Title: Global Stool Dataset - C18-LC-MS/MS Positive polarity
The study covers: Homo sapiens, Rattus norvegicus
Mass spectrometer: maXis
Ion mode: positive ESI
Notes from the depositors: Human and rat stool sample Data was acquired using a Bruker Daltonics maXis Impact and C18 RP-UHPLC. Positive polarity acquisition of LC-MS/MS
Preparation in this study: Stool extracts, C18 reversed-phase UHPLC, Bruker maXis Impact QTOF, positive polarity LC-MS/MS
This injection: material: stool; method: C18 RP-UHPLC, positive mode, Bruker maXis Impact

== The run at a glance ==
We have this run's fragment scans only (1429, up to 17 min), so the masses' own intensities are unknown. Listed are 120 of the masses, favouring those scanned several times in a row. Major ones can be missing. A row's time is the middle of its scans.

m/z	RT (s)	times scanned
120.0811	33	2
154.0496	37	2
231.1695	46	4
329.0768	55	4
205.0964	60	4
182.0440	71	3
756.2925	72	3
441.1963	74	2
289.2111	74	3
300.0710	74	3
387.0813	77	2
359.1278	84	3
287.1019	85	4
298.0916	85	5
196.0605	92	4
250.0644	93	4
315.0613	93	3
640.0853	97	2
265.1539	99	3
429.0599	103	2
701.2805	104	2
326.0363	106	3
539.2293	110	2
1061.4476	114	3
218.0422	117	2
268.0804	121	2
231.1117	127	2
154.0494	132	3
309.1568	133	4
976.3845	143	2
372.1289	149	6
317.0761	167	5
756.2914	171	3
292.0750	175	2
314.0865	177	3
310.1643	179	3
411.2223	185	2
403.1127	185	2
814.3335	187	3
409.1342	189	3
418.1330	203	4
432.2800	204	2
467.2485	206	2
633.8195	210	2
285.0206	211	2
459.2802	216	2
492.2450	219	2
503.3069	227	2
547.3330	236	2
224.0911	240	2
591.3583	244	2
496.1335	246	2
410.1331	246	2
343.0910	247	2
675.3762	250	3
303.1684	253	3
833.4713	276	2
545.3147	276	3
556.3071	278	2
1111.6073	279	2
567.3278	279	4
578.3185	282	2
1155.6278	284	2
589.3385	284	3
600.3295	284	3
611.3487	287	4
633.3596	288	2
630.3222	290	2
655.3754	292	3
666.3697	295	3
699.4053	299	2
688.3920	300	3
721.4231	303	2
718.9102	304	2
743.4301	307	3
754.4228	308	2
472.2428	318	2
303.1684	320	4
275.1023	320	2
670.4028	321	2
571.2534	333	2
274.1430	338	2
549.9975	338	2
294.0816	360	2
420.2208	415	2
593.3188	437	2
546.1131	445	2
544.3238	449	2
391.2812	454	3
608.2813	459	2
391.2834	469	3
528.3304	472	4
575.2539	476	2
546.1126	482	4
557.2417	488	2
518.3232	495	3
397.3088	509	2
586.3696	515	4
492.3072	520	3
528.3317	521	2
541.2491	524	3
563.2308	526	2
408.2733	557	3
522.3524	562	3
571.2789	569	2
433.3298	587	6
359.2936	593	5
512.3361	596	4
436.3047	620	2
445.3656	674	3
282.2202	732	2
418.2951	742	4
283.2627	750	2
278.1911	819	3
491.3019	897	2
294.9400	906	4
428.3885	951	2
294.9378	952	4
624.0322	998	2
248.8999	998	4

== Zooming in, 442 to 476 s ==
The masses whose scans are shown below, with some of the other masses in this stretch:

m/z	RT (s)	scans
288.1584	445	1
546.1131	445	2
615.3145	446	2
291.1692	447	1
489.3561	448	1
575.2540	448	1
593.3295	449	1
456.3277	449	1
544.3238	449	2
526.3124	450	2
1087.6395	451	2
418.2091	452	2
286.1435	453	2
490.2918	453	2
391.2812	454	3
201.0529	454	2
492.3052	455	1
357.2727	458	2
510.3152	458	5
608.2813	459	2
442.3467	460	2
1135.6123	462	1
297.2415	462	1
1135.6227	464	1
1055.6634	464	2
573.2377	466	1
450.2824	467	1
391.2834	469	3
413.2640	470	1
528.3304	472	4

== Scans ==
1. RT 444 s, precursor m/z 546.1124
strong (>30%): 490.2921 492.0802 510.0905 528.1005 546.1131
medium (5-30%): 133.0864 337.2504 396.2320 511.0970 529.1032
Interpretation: C27H20N3O10+; most likely C27H19N3O10 as [M+H]+. No structure assigned. This scan alone may not settle the call.
Annotated peaks:
492.0802 = C27H14N3O7+ (loss of 3 H2O)
510.0905 = C27H16N3O8+ (loss of 2 H2O)
528.1005 = C27H18N3O9+ (loss of H2O)
546.1131 = C27H20N3O10+ (precursor)

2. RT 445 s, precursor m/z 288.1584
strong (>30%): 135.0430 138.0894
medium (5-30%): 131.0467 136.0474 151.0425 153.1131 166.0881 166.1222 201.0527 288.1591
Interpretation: Formula C17H21NO3, ion [M+H]+. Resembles Piperanine (C1CCCCN1C(=O)C=CCCc1ccc2c(c1)OCO2) but not peak for peak; possibly an isomer. (Organoheterocyclic compounds > Benzodioxoles).
Annotated peaks:
131.0467 = C9H7O+
135.0430 = C8H7O2+
138.0894 = C8H12NO+
166.1222 = C10H16NO+
288.1591 = C17H22NO3+ (precursor)

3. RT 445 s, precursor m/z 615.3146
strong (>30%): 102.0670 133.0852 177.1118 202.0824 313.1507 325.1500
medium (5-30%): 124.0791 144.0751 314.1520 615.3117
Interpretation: C33H44N4NaO6+; most likely C33H44N4O6 as [M+Na]+. No structure assigned.
Chance of each structure for C33H44N4O6 [M+Na]+:
Urobilinogen, CCC1=C(C)C(Cc2[nH]c(Cc3[nH]c(CC4NC(=O)C(C)=C4CC)c(C)c3CCC(=O)O)c(CCC(=O)O)c2C)NC1=O, p=0.53
CCC1=C(C)C(Cc2[nH]c(Cc3[nH]c(CC4NC(=O)C(CC)=C4C)c(C)c3CCC(=O)O)c(CCC(=O)O)c2C)NC1=O, p=0.10
none of these, p=0.37

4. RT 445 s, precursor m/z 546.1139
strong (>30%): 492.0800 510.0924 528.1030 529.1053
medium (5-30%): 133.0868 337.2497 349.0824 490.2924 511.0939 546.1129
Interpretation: C27H20N3O10+; most likely C27H19N3O10 as [M+H]+. No structure assigned.
Annotated peaks:
492.0800 = C27H14N3O7+ (loss of 3 H2O)
510.0924 = C27H16N3O8+ (loss of 2 H2O)
528.1030 = C27H18N3O9+ (loss of H2O)
546.1129 = C27H20N3O10+ (precursor)
Chance of each structure for C27H19N3O10 [M+H]+:
O=C(O)c1cc(N=C2C=C(Nc3ccc(O)c(C(=O)O)c3)C(=Nc3ccc(O)c(C(=O)O)c3)C=C2O)ccc1O, p=0.13
none of these, p=0.87

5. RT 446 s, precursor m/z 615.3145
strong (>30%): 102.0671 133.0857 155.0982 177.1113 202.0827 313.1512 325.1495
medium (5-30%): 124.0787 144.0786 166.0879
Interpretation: C33H44N4NaO6+; most likely C33H44N4O6 as [M+Na]+. No structure assigned.
Chance of each structure for C33H44N4O6 [M+Na]+:
Urobilinogen, CCC1=C(C)C(Cc2[nH]c(Cc3[nH]c(CC4NC(=O)C(C)=C4CC)c(C)c3CCC(=O)O)c(CCC(=O)O)c2C)NC1=O, p=0.53
CCC1=C(C)C(Cc2[nH]c(Cc3[nH]c(CC4NC(=O)C(CC)=C4C)c(C)c3CCC(=O)O)c(CCC(=O)O)c2C)NC1=O, p=0.10
none of these, p=0.37

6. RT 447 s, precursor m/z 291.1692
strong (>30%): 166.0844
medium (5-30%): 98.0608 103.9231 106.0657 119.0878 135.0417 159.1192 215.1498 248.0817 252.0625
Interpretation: Formula candidates: C16H23N2O3+ 0.18. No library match.

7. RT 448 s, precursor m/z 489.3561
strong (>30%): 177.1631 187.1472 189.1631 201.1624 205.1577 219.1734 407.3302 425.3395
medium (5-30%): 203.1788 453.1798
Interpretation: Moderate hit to euscaphic acid, CC1CCC2(C(=O)O)CCC3(C)C(=CCC4C5(C)CC(O)C(O)C(C)(C)C5CCC43C)C2C1(C)O; C30H48O5 as [M+H]+. The formula is firmer than the structure. Ambiguous: arjunic acid (CC1(C)CCC2(C(=O)O)CCC3(C)C(=CCC4C5(C)CC(O)C(O)C(C)(C)C5CCC43C)C2C1O) fits too. Compound class: Prenol lipids.
Annotated peaks:
177.1631 = C13H21+
187.1472 = C14H19+
189.1631 = C14H21+
201.1624 = C15H21+
205.1577 = C14H21O+
219.1734 = C15H23O+
407.3302 = C29H43O+
425.3395 = C29H45O2+ (loss of CH2O2 + H2O)

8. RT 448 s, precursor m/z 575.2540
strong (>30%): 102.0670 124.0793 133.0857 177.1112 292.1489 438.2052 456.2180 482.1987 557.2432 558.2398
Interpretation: Best ion formula, uncertain: C33H36FN2O6+. Likely class: Pyrroles.
Annotated peaks:
292.1489 = C20H19FN+
557.2432 = C33H34FN2O5+ (loss of H2O)
Chance of each structure for C33H35FN2O6 [M+H]+:
ortho-Hydroxyatorvastatin, CC(C)c1c(C(=O)Nc2ccccc2O)c(-c2ccccc2)c(-c2ccc(F)cc2)n1CCC(O)CC(O)CC(=O)O, p=0.08
CC(C)c1c(C(=O)Nc2ccccc2)c(-c2ccccc2)c(-c2ccc(F)cc2)n1CCC(O)CC(CC(=O)O)OO, p=0.05
CC(CO)c1c(C(=O)Nc2ccccc2)c(-c2ccccc2)c(-c2ccc(F)cc2)n1CCC(O)CC(O)CC(=O)O (in silico), p=0.04
CC(C)(O)c1c(C(=O)Nc2ccccc2)c(-c2ccccc2)c(-c2ccc(F)cc2)n1CCC(O)CC(O)CC(=O)O (in silico), p=0.03
none of these, p=0.80

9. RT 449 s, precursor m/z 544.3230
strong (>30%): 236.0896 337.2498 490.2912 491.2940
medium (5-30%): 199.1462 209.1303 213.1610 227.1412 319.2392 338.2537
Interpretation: The ion is C31H46NO7+. Likely class: Steroids and steroid derivatives.
Annotated peaks:
199.1462 = C15H19+
209.1303 = C16H17+
213.1610 = C16H21+
227.1412 = C16H19O+
236.0896 = C12H14NO4+
319.2392 = C24H31+
337.2498 = C24H33O+
490.2912 = C31H40NO4+ (loss of 3 H2O)

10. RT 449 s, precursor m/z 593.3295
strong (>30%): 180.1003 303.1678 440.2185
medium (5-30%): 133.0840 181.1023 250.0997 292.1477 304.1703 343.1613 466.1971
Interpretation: Comes out with scan 3, and the two masses fit one molecule, C33H44N4O6, as [M+Na]+ there and [M+H]+ here. That would make the ion C33H45N4O6+.
Annotated peaks:
180.1003 = C10H14NO2+
250.0997 = C8H16N3O6+
292.1477 = C11H22N3O6+
440.2185 = C24H30N3O5+
466.1971 = C25H28N3O6+
Chance of each structure for C33H44N4O6 [M+H]+:
Urobilinogen, CCC1=C(C)C(Cc2[nH]c(Cc3[nH]c(CC4NC(=O)C(C)=C4CC)c(C)c3CCC(=O)O)c(CCC(=O)O)c2C)NC1=O, p=0.47
CCC1=C(C)C(Cc2[nH]c(Cc3[nH]c(CC4NC(=O)C(CC)=C4C)c(C)c3CCC(=O)O)c(CCC(=O)O)c2C)NC1=O, p=0.04
CCC1=C(C)C(Cc2[nH]c(Cc3[nH]c(C=C4NC(=O)C(C)C4CC)c(C)c3CCC(=O)O)c(CCC(=O)O)c2C)NC1=O, p=0.04
none of these, p=0.45

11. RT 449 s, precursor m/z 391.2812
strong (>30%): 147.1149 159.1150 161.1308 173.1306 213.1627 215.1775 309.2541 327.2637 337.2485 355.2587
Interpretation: Best ion formula, uncertain: C24H39O4+. This scan alone may not settle the call.
Annotated peaks:
147.1149 = C11H15+
159.1150 = C12H15+
161.1308 = C12H17+
173.1306 = C13H17+
213.1627 = C16H21+
215.1775 = C16H23+
309.2541 = C23H33+
327.2637 = C23H35O+ (loss of CH2O2 + H2O)
337.2485 = C24H33O+ (loss of 3 H2O)
355.2587 = C24H35O2+ (loss of 2 H2O)

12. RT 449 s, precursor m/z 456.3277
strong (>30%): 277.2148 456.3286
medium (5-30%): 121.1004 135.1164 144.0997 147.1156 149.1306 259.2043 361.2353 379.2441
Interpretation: Best ion formula, uncertain: C25H46NO6+.
Annotated peaks:
121.1004 = C9H13+
135.1164 = C10H15+
144.0997 = C7H14NO2+
147.1156 = C11H15+
149.1306 = C11H17+
277.2148 = C18H29O2+
361.2353 = C22H33O4+
379.2441 = C22H35O5+
456.3286 = C25H46NO6+ (precursor)

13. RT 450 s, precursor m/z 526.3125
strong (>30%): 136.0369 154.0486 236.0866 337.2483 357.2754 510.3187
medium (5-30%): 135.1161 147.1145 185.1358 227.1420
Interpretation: Best ion formula, uncertain: C31H44NO6+. This ion alone may not settle the call.
Annotated peaks:
135.1161 = C10H15+
136.0369 = C7H6NO2+
147.1145 = C11H15+
154.0486 = C7H8NO3+
227.1420 = C16H19O+
337.2483 = C24H33O+
357.2754 = C24H37O2+

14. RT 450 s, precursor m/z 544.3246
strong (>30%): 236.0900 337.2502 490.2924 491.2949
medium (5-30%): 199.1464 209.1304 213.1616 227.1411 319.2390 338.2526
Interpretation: The ion is C31H46NO7+. Likely class: Steroids and steroid derivatives.
Annotated peaks:
199.1464 = C15H19+
209.1304 = C16H17+
213.1616 = C16H21+
227.1411 = C16H19O+
236.0900 = C12H14NO4+
319.2390 = C24H31+
337.2502 = C24H33O+
490.2924 = C31H40NO4+ (loss of 3 H2O)

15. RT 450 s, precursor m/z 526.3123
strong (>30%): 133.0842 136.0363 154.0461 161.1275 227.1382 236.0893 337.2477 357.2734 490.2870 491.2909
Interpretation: Best ion formula, uncertain: C31H44NO6+. This ion alone may not settle the call.
Annotated peaks:
236.0893 = C12H14NO4+
337.2477 = C24H33O+
357.2734 = C24H37O2+

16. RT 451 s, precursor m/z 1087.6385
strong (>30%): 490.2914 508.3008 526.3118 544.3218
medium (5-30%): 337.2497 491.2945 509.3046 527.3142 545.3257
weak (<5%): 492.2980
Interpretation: The ion is C62H91N2O14+. Likely class: Steroids and steroid derivatives.
Annotated peaks:
490.2914 = C31H40NO4+

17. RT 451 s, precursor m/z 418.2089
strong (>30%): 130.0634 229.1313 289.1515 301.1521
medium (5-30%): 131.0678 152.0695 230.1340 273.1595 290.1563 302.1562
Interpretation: C25H28N3O3+; most likely C25H27N3O3 as [M+H]+. No structure assigned.
Annotated peaks:
130.0634 = C9H8N+
152.0695 = C8H10NO2+
229.1313 = C14H17N2O+
289.1515 = C16H21N2O3+
301.1521 = C17H21N2O3+

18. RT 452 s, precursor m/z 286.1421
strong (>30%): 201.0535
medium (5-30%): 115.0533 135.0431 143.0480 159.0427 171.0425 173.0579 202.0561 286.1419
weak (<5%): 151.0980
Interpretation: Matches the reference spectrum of Piperine. Formula C17H19NO3, ion [M+H]+, structure O=C(C=CC=Cc1ccc2c(c1)OCO2)N1CCCCC1. Class: Alkaloids and derivatives.
Annotated peaks:
115.0533 = C9H7+
135.0431 = C8H7O2+
143.0480 = C10H7O+
159.0427 = C10H7O2+
171.0425 = C11H7O2+
173.0579 = C11H9O2+ (piece *C=CC=Cc1ccc2c(c1)OCO2)
201.0535 = C12H9O3+ (piece *C(=O)C=CC=Cc1ccc2c(c1)OCO2)
286.1419 = C17H20NO3+ (precursor)

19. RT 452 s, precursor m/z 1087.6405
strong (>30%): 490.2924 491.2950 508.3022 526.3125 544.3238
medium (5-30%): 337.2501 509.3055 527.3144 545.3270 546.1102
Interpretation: The ion is C62H91N2O14+. Likely class: Steroids and steroid derivatives.
Annotated peaks:
490.2924 = C31H40NO4+

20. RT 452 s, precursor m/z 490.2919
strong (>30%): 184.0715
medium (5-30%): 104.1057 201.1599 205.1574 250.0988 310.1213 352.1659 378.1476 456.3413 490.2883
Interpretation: Fragments are those of a lysophosphatidylcholine. Mass fits LPC 16:3, C24H44NO7P, as [M+H]+.
Annotated peaks:
104.1057 = C5H14NO+
184.0715 = C5H15NO4P+
205.1574 = C14H21O+
490.2883 = C24H45NO7P+ (precursor)

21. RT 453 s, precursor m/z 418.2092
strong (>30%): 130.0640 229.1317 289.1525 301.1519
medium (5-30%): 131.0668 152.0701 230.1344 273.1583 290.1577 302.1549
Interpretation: C25H28N3O3+; most likely C25H27N3O3 as [M+H]+. No structure assigned.
Annotated peaks:
130.0640 = C9H8N+
152.0701 = C8H10NO2+
229.1317 = C14H17N2O+
273.1583 = C16H21N2O2+
289.1525 = C16H21N2O3+
301.1519 = C17H21N2O3+

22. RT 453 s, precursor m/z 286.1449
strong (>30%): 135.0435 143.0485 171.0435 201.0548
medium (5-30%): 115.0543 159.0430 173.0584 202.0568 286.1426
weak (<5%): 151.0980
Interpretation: Neutral formula C17H19NO3 ([M+H]+); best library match Piperine, SMILES O=C(C=CC=Cc1ccc2c(c1)OCO2)N1CCCCC1. (Alkaloids and derivatives).
Annotated peaks:
115.0543 = C9H7+
135.0435 = C8H7O2+
143.0485 = C10H7O+
159.0430 = C10H7O2+
171.0435 = C11H7O2+
173.0584 = C11H9O2+ (piece *C=CC=Cc1ccc2c(c1)OCO2)
201.0548 = C12H9O3+ (piece *C(=O)C=CC=Cc1ccc2c(c1)OCO2)
286.1426 = C17H20NO3+ (precursor)

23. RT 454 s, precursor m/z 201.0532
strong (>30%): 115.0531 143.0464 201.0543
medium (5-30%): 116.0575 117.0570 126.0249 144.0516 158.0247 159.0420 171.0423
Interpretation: Best ion formula, uncertain: C12H9O3+.
Annotated peaks:
115.0531 = C9H7+ (loss of C3H2O3)
159.0420 = C10H7O2+ (loss of C2H2O)
171.0423 = C11H7O2+ (loss of CH2O)
201.0543 = C12H9O3+ (precursor)

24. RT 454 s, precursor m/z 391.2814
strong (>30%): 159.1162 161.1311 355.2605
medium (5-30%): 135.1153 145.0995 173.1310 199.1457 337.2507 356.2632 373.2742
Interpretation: C24H39O4+; most likely C24H40O5 as [M+H-H2O]+. No structure assigned. Likely class: Steroids and steroid derivatives.
Annotated peaks:
135.1153 = C10H15+
145.0995 = C11H13+
159.1162 = C12H15+
161.1311 = C12H17+
173.1310 = C13H17+
199.1457 = C15H19+
337.2507 = C24H33O+ (loss of 3 H2O)
355.2605 = C24H35O2+ (loss of 2 H2O)
373.2742 = C24H37O3+ (loss of H2O)
Chance of each structure:
3alpha,12alpha-Dihydroxy-5beta-chol-8-en-24-oic Acid, CC(CCC(=O)O)C1CCC2C3=C(CC(O)C21C)C1(C)CCC(O)CC1CC3 as [M+H]+, p=0.16
cholic acid, CC(CCC(=O)O)C1CCC2C3C(O)CC4CC(O)CCC4(C)C3CC(O)C12C as [M+H-H2O]+, p=0.10
avicholic acid, CC(CCC(=O)O)C1C(O)CC2C3C(O)CC4CC(O)CCC4(C)C3CCC21C as [M+H-H2O]+, p=0.03
none of these, p=0.71

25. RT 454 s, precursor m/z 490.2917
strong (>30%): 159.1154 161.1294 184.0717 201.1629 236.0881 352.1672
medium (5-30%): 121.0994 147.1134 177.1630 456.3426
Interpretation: Lipid: LPC 16:3 (C24H44NO7P, [M+H]+).
Annotated peaks:
121.0994 = C9H13+
159.1154 = C12H15+
177.1630 = C13H21+
184.0717 = C5H15NO4P+
201.1629 = C15H21+

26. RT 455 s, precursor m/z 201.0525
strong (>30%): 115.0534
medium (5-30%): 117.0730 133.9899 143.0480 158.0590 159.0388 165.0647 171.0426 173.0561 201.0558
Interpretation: The ion is C12H9O3+. This scan alone may not settle the call.

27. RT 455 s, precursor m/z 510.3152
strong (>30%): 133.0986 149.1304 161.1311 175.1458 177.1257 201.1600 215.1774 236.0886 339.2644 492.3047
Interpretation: Best ion formula, uncertain: C31H44NO5+.
Annotated peaks:
149.1304 = C11H17+
161.1311 = C12H17+
175.1458 = C13H19+
177.1257 = C12H17O+
215.1774 = C16H23+
236.0886 = C12H14NO4+
339.2644 = C24H35O+
492.3047 = C31H42NO4+ (loss of H2O)
Chance of each structure for C31H45NO6 [M+H-H2O]+:
CC(CCC(=O)Nc1ccc(O)c(C(=O)O)c1)C1CCC2C3CCC4CC(O)CCC4(C)C3CC(O)C12C (in silico), p=0.20
none of these, p=0.80

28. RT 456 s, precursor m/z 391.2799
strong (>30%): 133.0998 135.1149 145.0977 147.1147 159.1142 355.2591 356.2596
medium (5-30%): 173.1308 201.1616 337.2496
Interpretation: C24H39O4+; most likely C24H38O4 as [M+H]+. No structure assigned. Likely class: Steroids and steroid derivatives. This scan alone may not settle the call.
Annotated peaks:
133.0998 = C10H13+
135.1149 = C10H15+
147.1147 = C11H15+
173.1308 = C13H17+
201.1616 = C15H21+
337.2496 = C24H33O+ (loss of 3 H2O)
355.2591 = C24H35O2+ (loss of 2 H2O)
Chance of each structure:
CC(CCC(=O)O)C1CCC2C3CC(=O)C4CC(O)CCC4(C)C3CCC12C as [M+H]+, p=0.14
3beta,7beta-Dihydroxychol-5-en-24-oic Acid, CC(CCC(=O)O)C1CCC2C3C(O)C=C4CC(O)CCC4(C)C3CCC12C as [M+H]+, p=0.06
Muricholic acid, CC(CCC(=O)O)C1CCC2C3C(O)C(O)C4CC(O)CCC4(C)C3CCC12C as [M+H-H2O]+, p=0.04
12alpha-hydroxy-3-oxo-5beta-cholan-24-oate, CC(CCC(=O)O)C1CCC2C3CCC4CC(=O)CCC4(C)C3CC(O)C12C as [M+H]+, p=0.03
none of these, p=0.73

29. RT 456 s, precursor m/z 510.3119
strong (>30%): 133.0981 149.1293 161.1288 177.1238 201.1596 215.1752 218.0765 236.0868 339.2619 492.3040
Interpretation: Mass differences fit H2O to 492.3040. Formula candidates: C28H45N3NaO2S+ 0.09. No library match.

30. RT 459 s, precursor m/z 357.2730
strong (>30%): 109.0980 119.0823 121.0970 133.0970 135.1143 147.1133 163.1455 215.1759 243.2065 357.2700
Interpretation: Best ion formula, uncertain: C19H37N2O4+. This spectrum alone may not be enough to confirm it.
Annotated peaks:
119.0823 = C4H11N2O2+
121.0970 = C4H13N2O2+
133.0970 = C5H13N2O2+
147.1133 = C6H15N2O2+
163.1455 = C12H19+
243.2065 = C13H27N2O2+
357.2700 = C19H37N2O4+ (precursor)

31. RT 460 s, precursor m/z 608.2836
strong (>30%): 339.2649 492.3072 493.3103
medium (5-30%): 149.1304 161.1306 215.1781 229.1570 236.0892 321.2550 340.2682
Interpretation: C31H46NO9S+; most likely C31H45NO9S as [M+H]+. No structure assigned.
Annotated peaks:
149.1304 = C11H17+
161.1306 = C12H17+
215.1781 = C16H23+
229.1570 = C16H21O+
236.0892 = C12H14NO4+
321.2550 = C24H33+
339.2649 = C24H35O+
492.3072 = C28H46NO4S+
Chance of each structure for C31H45NO9S [M+H]+:
CC(CCC(=O)Nc1ccc(O)c(C(=O)O)c1)C1CCC2C3CCC4CC(OS(=O)(=O)O)CCC4(C)C3CC(O)C12C (in silico), p=0.21
none of these, p=0.79

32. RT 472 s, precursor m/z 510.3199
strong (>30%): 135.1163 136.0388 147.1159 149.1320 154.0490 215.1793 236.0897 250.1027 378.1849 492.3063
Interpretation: Best ion formula, uncertain: C31H44NO5+. This scan alone may not settle the call.
Annotated peaks:
135.1163 = C10H15+
136.0388 = C7H6NO2+
147.1159 = C11H15+
149.1320 = C11H17+
154.0490 = C7H8NO3+
215.1793 = C16H23+
236.0897 = C12H14NO4+
492.3063 = C31H42NO4+ (loss of H2O)
Chance of each structure for C31H45NO6 [M+H-H2O]+:
CC(CCC(=O)Nc1ccc(O)c(C(=O)O)c1)C1CCC2C3CCC4CC(O)CCC4(C)C3CC(O)C12C (in silico), p=0.11
none of these, p=0.89

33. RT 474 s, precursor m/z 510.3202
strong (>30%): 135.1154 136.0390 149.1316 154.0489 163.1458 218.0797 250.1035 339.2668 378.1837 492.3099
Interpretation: Best ion formula, uncertain: C31H44NO5+. This scan alone may not settle the call.
Annotated peaks:
135.1154 = C10H15+
136.0390 = C7H6NO2+
149.1316 = C11H17+
154.0489 = C7H8NO3+
163.1458 = C12H19+
218.0797 = C12H12NO3+
250.1035 = C13H16NO4+
339.2668 = C24H35O+
492.3099 = C31H42NO4+ (loss of H2O)
Chance of each structure for C31H45NO6 [M+H-H2O]+:
CC(CCC(=O)Nc1ccc(O)c(C(=O)O)c1)C1CCC2C3CCC4CC(O)CCC4(C)C3CC(O)C12C (in silico), p=0.12
none of these, p=0.88

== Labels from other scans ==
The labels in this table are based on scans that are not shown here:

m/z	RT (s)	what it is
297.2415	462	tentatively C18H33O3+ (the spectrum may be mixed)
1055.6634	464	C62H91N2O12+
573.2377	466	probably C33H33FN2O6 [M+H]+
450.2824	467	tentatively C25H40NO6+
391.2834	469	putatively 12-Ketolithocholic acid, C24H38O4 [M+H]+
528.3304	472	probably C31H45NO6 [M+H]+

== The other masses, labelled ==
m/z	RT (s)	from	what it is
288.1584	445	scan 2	tentatively Piperanine or an isomer, C17H21NO3 [M+H]+
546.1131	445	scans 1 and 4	probably C27H19N3O10 [M+H]+
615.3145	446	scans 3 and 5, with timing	probably [M+Na]+ of the molecule that gives 593.3295 (C33H44N4O6)
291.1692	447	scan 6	no label
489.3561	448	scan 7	tentatively euscaphic acid or an isomer, C30H48O5 [M+H]+
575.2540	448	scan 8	tentatively C33H36FN2O6+
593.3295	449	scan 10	probably C33H44N4O6 [M+H]+
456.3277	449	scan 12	tentatively C25H46NO6+
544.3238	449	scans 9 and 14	C31H46NO7+
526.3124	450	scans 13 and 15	tentatively C31H44NO6+
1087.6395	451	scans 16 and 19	C62H91N2O14+
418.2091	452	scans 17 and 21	probably C25H27N3O3 [M+H]+
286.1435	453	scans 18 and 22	putatively Piperine, C17H19NO3 [M+H]+
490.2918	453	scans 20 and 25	LPC 16:3, C24H44NO7P [M+H]+
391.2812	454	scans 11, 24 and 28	probably C24H40O5 [M+H-H2O]+
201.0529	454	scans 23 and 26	tentatively C12H9O3+
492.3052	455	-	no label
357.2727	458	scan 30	tentatively C19H37N2O4+
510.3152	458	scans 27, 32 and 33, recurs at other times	tentatively C31H44NO5+ (perhaps background, or a peak's tail)
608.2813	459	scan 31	probably C31H45NO9S [M+H]+
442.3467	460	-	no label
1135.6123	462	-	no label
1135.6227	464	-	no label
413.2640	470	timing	probably [M+Na]+ of the molecule that gives 391.2834 (putatively 12-Ketolithocholic acid)

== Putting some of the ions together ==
- At 449 s, 2 masses probably come from one molecule, C33H44N4O6: 593.3295 [M+H]+ and 615.3145 [M+Na]+.
- At 469 s, 2 masses probably come from one molecule, putatively 12-Ketolithocholic acid (C24H38O4): 391.2834 [M+H]+ and 413.2640 [M+Na]+.